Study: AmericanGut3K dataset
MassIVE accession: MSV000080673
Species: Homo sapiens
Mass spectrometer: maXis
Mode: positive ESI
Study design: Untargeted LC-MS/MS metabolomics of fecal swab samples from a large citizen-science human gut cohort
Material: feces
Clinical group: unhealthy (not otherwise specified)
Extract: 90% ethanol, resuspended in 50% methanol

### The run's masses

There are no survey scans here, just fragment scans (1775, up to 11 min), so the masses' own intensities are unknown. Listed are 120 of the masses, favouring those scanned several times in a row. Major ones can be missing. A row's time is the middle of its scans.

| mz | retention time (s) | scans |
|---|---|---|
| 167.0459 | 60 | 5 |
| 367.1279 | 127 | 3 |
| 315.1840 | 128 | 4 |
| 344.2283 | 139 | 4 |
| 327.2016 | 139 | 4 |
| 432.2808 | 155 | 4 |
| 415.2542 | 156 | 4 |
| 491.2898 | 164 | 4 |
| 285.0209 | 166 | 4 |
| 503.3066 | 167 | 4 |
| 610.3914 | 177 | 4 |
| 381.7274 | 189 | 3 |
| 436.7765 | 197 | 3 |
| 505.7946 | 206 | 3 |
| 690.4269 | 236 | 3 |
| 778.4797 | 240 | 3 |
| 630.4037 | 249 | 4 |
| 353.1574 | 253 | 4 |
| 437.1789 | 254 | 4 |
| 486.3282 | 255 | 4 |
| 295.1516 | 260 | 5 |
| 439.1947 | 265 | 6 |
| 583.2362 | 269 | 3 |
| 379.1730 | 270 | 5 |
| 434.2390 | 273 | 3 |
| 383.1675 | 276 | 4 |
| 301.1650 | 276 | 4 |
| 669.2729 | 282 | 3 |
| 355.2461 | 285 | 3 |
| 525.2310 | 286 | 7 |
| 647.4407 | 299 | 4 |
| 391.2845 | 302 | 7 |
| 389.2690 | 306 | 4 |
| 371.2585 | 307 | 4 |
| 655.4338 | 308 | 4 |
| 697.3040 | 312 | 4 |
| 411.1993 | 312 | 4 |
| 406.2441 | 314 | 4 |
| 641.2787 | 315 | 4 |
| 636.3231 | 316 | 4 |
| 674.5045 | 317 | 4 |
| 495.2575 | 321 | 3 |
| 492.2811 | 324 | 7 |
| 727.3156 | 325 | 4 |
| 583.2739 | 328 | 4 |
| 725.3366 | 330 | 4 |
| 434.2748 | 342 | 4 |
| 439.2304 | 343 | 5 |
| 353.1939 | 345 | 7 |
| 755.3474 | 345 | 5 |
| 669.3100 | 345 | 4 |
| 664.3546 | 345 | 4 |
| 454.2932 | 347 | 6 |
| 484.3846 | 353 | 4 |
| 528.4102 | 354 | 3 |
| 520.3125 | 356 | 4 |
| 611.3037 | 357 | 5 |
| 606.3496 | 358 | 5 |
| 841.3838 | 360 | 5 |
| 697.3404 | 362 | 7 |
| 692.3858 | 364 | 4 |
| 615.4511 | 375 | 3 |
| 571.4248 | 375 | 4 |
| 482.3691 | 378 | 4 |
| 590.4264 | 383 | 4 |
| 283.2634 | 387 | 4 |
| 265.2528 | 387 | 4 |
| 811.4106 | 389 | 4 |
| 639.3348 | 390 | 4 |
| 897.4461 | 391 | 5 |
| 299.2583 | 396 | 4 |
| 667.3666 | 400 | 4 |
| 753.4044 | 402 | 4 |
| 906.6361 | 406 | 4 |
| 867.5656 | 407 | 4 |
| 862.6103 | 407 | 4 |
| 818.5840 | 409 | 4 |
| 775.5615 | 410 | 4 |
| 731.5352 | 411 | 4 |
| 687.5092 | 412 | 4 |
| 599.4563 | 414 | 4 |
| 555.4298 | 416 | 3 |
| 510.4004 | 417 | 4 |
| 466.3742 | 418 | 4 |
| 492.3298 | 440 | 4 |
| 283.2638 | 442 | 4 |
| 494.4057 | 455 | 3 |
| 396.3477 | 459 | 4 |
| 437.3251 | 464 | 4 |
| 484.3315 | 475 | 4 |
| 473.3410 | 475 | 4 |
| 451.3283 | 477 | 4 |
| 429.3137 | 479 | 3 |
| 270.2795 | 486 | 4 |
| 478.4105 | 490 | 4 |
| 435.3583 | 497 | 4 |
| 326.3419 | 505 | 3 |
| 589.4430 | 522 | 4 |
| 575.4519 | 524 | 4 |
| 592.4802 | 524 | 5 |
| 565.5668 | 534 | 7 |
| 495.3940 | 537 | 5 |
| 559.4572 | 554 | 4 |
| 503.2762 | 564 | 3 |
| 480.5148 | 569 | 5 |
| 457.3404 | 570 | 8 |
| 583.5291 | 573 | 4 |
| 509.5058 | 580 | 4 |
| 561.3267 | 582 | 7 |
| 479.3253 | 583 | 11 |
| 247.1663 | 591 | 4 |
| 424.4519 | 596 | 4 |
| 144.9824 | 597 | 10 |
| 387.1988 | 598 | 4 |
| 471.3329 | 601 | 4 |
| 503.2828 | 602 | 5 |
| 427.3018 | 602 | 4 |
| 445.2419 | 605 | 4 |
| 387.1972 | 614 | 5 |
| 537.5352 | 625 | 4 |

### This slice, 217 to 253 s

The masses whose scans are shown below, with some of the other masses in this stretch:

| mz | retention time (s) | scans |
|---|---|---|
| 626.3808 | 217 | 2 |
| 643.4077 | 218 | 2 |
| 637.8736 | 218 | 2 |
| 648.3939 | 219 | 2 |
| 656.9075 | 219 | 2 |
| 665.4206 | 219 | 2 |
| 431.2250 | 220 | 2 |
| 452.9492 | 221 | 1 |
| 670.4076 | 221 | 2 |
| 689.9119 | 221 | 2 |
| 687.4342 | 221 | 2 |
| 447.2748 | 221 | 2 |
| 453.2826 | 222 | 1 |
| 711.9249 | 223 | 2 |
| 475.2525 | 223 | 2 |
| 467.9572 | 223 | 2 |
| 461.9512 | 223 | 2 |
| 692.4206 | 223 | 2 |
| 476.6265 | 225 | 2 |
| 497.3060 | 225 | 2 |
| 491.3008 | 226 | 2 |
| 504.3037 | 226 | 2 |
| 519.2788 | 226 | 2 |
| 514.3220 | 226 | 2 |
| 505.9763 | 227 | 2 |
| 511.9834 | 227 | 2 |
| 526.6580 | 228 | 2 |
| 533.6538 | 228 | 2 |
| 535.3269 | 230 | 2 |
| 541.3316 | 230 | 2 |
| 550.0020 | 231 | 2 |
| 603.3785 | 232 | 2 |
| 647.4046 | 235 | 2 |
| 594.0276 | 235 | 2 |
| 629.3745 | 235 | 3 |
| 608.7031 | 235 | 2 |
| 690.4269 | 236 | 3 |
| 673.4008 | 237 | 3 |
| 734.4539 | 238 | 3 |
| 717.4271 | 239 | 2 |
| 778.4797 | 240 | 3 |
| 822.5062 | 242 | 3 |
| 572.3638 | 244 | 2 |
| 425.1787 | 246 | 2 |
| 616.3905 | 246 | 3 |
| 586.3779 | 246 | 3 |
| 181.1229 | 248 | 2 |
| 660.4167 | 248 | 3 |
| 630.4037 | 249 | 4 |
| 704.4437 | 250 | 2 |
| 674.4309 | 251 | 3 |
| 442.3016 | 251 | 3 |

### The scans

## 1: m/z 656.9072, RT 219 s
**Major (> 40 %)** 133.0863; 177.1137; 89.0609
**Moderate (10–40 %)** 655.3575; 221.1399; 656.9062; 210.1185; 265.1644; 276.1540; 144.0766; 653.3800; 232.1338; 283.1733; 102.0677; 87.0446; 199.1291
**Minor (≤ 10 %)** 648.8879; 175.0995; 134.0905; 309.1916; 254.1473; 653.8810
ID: Low-mass fragments fit 87.0446 C4H7O2+.

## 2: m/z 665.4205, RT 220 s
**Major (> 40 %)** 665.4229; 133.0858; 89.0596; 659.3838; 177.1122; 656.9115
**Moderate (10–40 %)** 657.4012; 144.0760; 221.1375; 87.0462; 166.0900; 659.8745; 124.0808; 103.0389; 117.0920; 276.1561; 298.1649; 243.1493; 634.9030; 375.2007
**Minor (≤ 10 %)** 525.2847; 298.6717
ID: Ion formula probably C32H66KO11+. This scan alone may not settle the call.

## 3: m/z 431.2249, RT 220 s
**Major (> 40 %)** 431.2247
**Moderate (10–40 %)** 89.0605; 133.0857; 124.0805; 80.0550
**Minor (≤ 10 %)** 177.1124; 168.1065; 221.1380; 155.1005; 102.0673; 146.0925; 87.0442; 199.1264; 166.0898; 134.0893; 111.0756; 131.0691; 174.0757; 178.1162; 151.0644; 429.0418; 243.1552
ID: Likely formula C19H36O9 ([M+Na]+, ion C19H36NaO9+). Another ion of the same compound would help confirm this. Estimated probability 0.87.
Fragment ions:
- 431.2247: C19H36NaO9+ (precursor)
- 243.1552: C11H24NaO4+
- 221.1380: C10H21O5+
- 131.0691: C6H11O3+
- 89.0605: C4H9O2+
- 87.0442: C4H7O2+

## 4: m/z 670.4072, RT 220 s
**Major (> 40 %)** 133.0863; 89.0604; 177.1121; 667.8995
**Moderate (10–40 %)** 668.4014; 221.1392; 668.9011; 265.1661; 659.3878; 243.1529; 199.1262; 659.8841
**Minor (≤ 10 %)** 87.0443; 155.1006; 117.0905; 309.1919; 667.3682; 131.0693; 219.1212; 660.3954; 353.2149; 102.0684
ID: Low-mass fragments fit 89.0604 C4H9O2+, 87.0443 C4H7O2+. Commonly read as 89.0604 (polyethylene glycol unit), though other structures fit.

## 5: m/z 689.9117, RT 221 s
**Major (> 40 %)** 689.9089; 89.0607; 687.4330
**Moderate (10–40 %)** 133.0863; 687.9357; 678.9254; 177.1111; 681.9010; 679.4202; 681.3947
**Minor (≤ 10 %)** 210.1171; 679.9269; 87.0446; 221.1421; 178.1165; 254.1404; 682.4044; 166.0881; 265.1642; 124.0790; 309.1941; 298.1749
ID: Low-mass fragments fit 87.0446 C4H7O2+.

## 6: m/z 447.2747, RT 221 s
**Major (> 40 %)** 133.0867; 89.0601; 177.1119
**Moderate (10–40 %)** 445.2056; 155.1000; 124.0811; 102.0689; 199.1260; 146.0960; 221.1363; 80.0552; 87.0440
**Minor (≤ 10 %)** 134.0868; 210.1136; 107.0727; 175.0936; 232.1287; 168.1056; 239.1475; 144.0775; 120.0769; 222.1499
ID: Ion formula probably C26H39O6+. This scan alone may not settle the call.

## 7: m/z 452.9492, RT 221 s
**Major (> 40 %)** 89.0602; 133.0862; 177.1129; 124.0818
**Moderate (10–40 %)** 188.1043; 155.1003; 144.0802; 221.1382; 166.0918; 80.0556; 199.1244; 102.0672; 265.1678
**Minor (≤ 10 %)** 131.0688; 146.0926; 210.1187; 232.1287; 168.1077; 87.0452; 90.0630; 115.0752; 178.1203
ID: Tentative formulas, best first: C12H17BrCl2KN4O3+, score 0.31. Low-mass fragments fit 144.0802 C10H10N+, 89.0602 C4H9O2+. Commonly read as 89.0602 (polyethylene glycol unit), though other structures fit.

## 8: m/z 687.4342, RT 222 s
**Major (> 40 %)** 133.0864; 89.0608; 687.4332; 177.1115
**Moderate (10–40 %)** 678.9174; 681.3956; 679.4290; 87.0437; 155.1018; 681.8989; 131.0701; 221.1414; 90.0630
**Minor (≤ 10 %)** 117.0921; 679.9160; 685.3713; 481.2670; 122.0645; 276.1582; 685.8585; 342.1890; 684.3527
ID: Low-mass fragments fit 87.0437 C4H7O2+.

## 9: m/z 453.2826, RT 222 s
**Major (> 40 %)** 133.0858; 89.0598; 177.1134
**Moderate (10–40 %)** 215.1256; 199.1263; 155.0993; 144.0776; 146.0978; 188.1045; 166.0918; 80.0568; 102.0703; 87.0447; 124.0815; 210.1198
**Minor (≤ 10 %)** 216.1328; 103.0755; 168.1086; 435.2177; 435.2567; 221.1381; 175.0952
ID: Low-mass fragments fit 103.0755 C5H11O2+, 89.0598 C4H9O2+, 87.0447 C4H7O2+. Commonly read as 89.0598 (polyethylene glycol unit), though other structures fit.

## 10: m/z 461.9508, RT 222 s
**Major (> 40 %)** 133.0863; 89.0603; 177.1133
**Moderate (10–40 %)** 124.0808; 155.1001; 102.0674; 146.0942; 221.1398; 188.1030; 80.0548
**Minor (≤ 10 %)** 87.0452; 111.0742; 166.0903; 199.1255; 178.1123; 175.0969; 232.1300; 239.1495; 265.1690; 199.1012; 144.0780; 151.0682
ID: Low-mass fragments fit 89.0603 C4H9O2+. Commonly read as 89.0603 (polyethylene glycol unit), though other structures fit.

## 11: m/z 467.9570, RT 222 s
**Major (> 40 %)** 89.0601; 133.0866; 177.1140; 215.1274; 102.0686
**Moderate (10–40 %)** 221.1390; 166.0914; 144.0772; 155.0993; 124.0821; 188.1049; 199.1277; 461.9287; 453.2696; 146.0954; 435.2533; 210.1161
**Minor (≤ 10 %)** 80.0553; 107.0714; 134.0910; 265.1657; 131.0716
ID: Low-mass fragments fit 146.0954 C10H12N+, 89.0601 C4H9O2+. Commonly read as 89.0601 (polyethylene glycol unit), though other structures fit.

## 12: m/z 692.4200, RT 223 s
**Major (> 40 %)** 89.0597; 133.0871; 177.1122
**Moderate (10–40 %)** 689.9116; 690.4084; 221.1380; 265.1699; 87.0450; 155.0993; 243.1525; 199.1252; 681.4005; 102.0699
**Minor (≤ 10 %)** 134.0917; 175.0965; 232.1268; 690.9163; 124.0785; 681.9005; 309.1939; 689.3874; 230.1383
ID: Ion formula probably C34H62NO13+. This scan alone may not settle the call.

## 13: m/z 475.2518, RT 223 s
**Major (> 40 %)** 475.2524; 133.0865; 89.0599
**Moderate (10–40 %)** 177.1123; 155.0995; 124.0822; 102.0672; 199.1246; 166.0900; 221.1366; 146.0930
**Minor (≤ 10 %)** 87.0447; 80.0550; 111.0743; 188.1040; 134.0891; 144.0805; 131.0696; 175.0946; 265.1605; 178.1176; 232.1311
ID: Likely formula C21H40O10 ([M+Na]+, ion C21H40NaO10+). Another ion of the same compound would help confirm this. Estimated probability 0.77.
Fragment ions:
- 475.2524: C21H40NaO10+ (precursor)
- 221.1366: C10H21O5+
- 131.0696: C6H11O3+
- 89.0599: C4H9O2+
- 87.0447: C4H7O2+

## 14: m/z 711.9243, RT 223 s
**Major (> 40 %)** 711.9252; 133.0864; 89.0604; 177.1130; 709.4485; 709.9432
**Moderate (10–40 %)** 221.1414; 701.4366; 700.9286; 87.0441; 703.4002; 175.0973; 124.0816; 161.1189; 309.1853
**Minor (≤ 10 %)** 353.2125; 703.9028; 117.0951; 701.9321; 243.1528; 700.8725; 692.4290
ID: Low-mass fragments fit 89.0604 C4H9O2+, 87.0441 C4H7O2+. Commonly read as 89.0604 (polyethylene glycol unit), though other structures fit.

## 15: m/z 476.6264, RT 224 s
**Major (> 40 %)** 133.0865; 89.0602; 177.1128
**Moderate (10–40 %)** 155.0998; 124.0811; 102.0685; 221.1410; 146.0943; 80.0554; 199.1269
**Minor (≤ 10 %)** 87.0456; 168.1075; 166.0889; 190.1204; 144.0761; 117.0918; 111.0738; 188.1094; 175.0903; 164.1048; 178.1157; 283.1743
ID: Low-mass fragments fit 144.0761 C5H10N3O2+, 117.0918 C6H13O2+, 89.0602 C4H9O2+. Commonly read as 89.0602 (polyethylene glycol unit), though other structures fit.

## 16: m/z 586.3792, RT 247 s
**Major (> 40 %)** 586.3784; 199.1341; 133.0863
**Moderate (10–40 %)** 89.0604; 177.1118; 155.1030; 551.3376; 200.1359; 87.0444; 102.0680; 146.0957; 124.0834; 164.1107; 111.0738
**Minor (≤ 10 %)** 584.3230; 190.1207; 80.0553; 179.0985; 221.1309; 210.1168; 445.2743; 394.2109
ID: Ion formula probably C27H56NO12+. This scan alone may not settle the call. Estimated probability 0.81.
Fragment ions:
- 586.3784: C27H56NO12+ (precursor)
- 221.1309: C17H17+
- 199.1341: C14H17N+•
- 89.0604: C4H9O2+
- 87.0444: C4H7O2+

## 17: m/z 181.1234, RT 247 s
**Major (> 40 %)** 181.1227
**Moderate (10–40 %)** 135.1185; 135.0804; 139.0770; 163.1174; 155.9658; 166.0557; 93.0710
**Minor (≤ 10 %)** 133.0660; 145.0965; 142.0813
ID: Composition C11H17O2+; not identified further. This scan alone may not settle the call.

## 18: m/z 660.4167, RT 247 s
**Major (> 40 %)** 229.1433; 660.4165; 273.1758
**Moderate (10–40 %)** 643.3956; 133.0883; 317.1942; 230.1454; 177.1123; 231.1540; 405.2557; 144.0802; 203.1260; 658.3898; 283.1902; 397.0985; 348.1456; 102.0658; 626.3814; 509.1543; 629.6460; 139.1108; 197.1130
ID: Ion formula probably C30H62NO14+. This scan alone may not settle the call.

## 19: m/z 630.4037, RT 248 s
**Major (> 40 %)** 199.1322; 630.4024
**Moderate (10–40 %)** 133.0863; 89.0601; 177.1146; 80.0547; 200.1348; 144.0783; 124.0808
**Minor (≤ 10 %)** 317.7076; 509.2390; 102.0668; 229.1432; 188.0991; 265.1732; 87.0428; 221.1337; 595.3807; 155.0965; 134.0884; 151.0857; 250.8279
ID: Likely formula C29H56O13 ([M+NH4]+, ion C29H60NO13+). This scan alone may not settle the call. Estimated probability 0.78.
Fragment ions:
- 630.4024: C29H60NO13+ (precursor)
- 229.1432: C12H21O4+
- 199.1322: C11H19O3+
- 89.0601: C4H9O2+

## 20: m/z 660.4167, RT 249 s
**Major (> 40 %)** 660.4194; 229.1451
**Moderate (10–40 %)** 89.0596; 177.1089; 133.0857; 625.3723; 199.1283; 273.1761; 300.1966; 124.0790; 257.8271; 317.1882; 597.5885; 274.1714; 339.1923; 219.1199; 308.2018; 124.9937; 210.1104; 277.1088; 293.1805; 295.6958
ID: Ion formula probably C30H62NO14+. This scan alone may not settle the call.

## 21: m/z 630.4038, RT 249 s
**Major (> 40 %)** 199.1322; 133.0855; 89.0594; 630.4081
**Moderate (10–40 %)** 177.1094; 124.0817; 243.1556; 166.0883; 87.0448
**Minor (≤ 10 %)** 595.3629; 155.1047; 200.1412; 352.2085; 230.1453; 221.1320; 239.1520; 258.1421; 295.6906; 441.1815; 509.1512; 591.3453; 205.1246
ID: Likely formula C29H56O13 ([M+NH4]+, ion C29H60NO13+). Estimated probability 0.79.
Fragment ions:
- 630.4081: C29H60NO13+ (precursor)
- 221.1320: C17H17+
- 199.1322: C11H19O3+
- 89.0594: C4H9O2+
- 87.0448: C4H7O2+

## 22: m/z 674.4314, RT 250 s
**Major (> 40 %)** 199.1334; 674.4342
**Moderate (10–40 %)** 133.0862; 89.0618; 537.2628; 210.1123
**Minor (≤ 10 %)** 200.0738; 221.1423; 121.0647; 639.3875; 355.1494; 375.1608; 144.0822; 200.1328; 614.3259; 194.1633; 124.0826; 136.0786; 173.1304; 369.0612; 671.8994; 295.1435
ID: Likely formula C31H60O14 ([M+NH4]+, ion C31H64NO14+). This scan alone may not settle the call. Estimated probability 0.71.
Fragment ions:
- 674.4342: C31H64NO14+ (precursor)
- 210.1123: C11H16NO3+
- 199.1334: C11H19O3+
- 121.0647: C8H9O+

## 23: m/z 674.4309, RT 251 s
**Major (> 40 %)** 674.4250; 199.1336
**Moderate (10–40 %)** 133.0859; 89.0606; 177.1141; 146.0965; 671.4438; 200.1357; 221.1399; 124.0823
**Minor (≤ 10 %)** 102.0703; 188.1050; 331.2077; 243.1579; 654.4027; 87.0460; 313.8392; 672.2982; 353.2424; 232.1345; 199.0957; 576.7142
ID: Low-mass fragments fit 146.0965 C10H12N+.

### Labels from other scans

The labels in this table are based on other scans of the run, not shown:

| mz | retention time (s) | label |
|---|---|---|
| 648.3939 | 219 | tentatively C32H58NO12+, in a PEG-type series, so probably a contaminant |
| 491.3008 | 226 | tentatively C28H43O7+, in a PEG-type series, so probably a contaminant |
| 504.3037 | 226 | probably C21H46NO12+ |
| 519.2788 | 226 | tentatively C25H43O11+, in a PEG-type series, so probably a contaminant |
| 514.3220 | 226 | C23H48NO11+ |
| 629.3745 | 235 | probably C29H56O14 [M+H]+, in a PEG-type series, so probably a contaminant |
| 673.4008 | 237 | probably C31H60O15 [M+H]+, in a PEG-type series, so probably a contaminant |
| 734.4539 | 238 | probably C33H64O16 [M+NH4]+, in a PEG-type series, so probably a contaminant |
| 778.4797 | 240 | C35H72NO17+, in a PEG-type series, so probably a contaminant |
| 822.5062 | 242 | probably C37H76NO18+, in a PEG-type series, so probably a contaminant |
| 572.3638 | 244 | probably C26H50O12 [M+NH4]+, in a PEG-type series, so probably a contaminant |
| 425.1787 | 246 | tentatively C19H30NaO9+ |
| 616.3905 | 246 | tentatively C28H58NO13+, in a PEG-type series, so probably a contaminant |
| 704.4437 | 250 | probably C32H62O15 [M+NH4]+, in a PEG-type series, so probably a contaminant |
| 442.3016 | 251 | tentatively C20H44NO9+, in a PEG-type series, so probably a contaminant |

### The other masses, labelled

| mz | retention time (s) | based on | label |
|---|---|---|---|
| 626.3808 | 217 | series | probably an ethoxylated polymer, in a series 44.026 Da apart in neutral mass |
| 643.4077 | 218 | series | probably an ethoxylated polymer, in a series 44.026 Da apart in neutral mass |
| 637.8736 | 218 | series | probably an ethoxylated polymer, in a series 44.026 Da apart in neutral mass |
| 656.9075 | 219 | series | probably an ethoxylated polymer, in a series 44.026 Da apart in neutral mass |
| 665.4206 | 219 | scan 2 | tentatively C32H66KO11+ |
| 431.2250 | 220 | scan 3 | probably C19H36O9 [M+Na]+, in a PEG-type series, so probably a contaminant |
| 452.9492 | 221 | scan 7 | unknown |
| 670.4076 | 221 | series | probably an ethoxylated polymer, in a series 44.026 Da apart in neutral mass |
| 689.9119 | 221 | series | probably an ethoxylated polymer, in a series 44.026 Da apart in neutral mass |
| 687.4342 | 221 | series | probably an ethoxylated polymer, in a series 44.026 Da apart in neutral mass |
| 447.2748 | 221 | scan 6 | tentatively C26H39O6+, in a PEG-type series, so probably a contaminant |
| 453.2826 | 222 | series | probably an ethoxylated polymer, in a series 44.026 Da apart in neutral mass |
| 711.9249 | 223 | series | probably an ethoxylated polymer, in a series 44.026 Da apart in neutral mass |
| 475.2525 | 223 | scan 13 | probably C21H40O10 [M+Na]+, in a PEG-type series, so probably a contaminant |
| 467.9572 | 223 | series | probably an ethoxylated polymer, in a series 44.026 Da apart in neutral mass |
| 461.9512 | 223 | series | probably an ethoxylated polymer, in a series 44.026 Da apart in neutral mass |
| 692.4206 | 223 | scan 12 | tentatively C34H62NO13+, in a PEG-type series, so probably a contaminant |
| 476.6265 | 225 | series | probably an ethoxylated polymer, in a series 44.026 Da apart in neutral mass |
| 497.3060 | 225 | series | probably an ethoxylated polymer, in a series 44.026 Da apart in neutral mass |
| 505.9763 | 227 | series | probably an ethoxylated polymer, in a series 44.026 Da apart in neutral mass |
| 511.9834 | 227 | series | probably an ethoxylated polymer, in a series 44.026 Da apart in neutral mass |
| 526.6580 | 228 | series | probably an ethoxylated polymer, in a series 44.026 Da apart in neutral mass |
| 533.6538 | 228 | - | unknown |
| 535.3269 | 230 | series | probably an ethoxylated polymer, in a series 44.026 Da apart in neutral mass |
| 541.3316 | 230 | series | probably an ethoxylated polymer, in a series 44.026 Da apart in neutral mass |
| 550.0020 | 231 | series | probably an ethoxylated polymer, in a series 44.026 Da apart in neutral mass |
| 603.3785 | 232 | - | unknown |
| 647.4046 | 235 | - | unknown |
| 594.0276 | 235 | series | probably an ethoxylated polymer, in a series 44.026 Da apart in neutral mass |
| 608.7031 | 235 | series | probably an ethoxylated polymer, in a series 44.026 Da apart in neutral mass |
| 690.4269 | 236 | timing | probably [M+NH4]+ of the molecule that gives 673.4008 (C31H60O15), in a PEG-type series, so probably a contaminant |
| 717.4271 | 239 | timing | probably [M+H]+ of the molecule that gives 734.4539 (C33H64O16), in a PEG-type series, so probably a contaminant |
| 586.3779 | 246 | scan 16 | tentatively C27H56NO12+ |
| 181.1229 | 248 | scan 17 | probably C11H17O2+ |
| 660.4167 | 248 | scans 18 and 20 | tentatively C30H62NO14+, in a PEG-type series, so probably a contaminant |
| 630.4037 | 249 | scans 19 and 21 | probably C29H56O13 [M+NH4]+ |
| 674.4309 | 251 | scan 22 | probably C31H60O14 [M+NH4]+ |

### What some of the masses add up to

- At 237 s, 2 masses probably come from one molecule, C31H60O15, in a PEG-type series, so probably a contaminant: 673.4008 [M+H]+ and 690.4269 [M+NH4]+.
- At 238 s, 2 masses probably come from one molecule, C33H64O16, in a PEG-type series, so probably a contaminant: 734.4539 [M+NH4]+ and 717.4271 [M+H]+.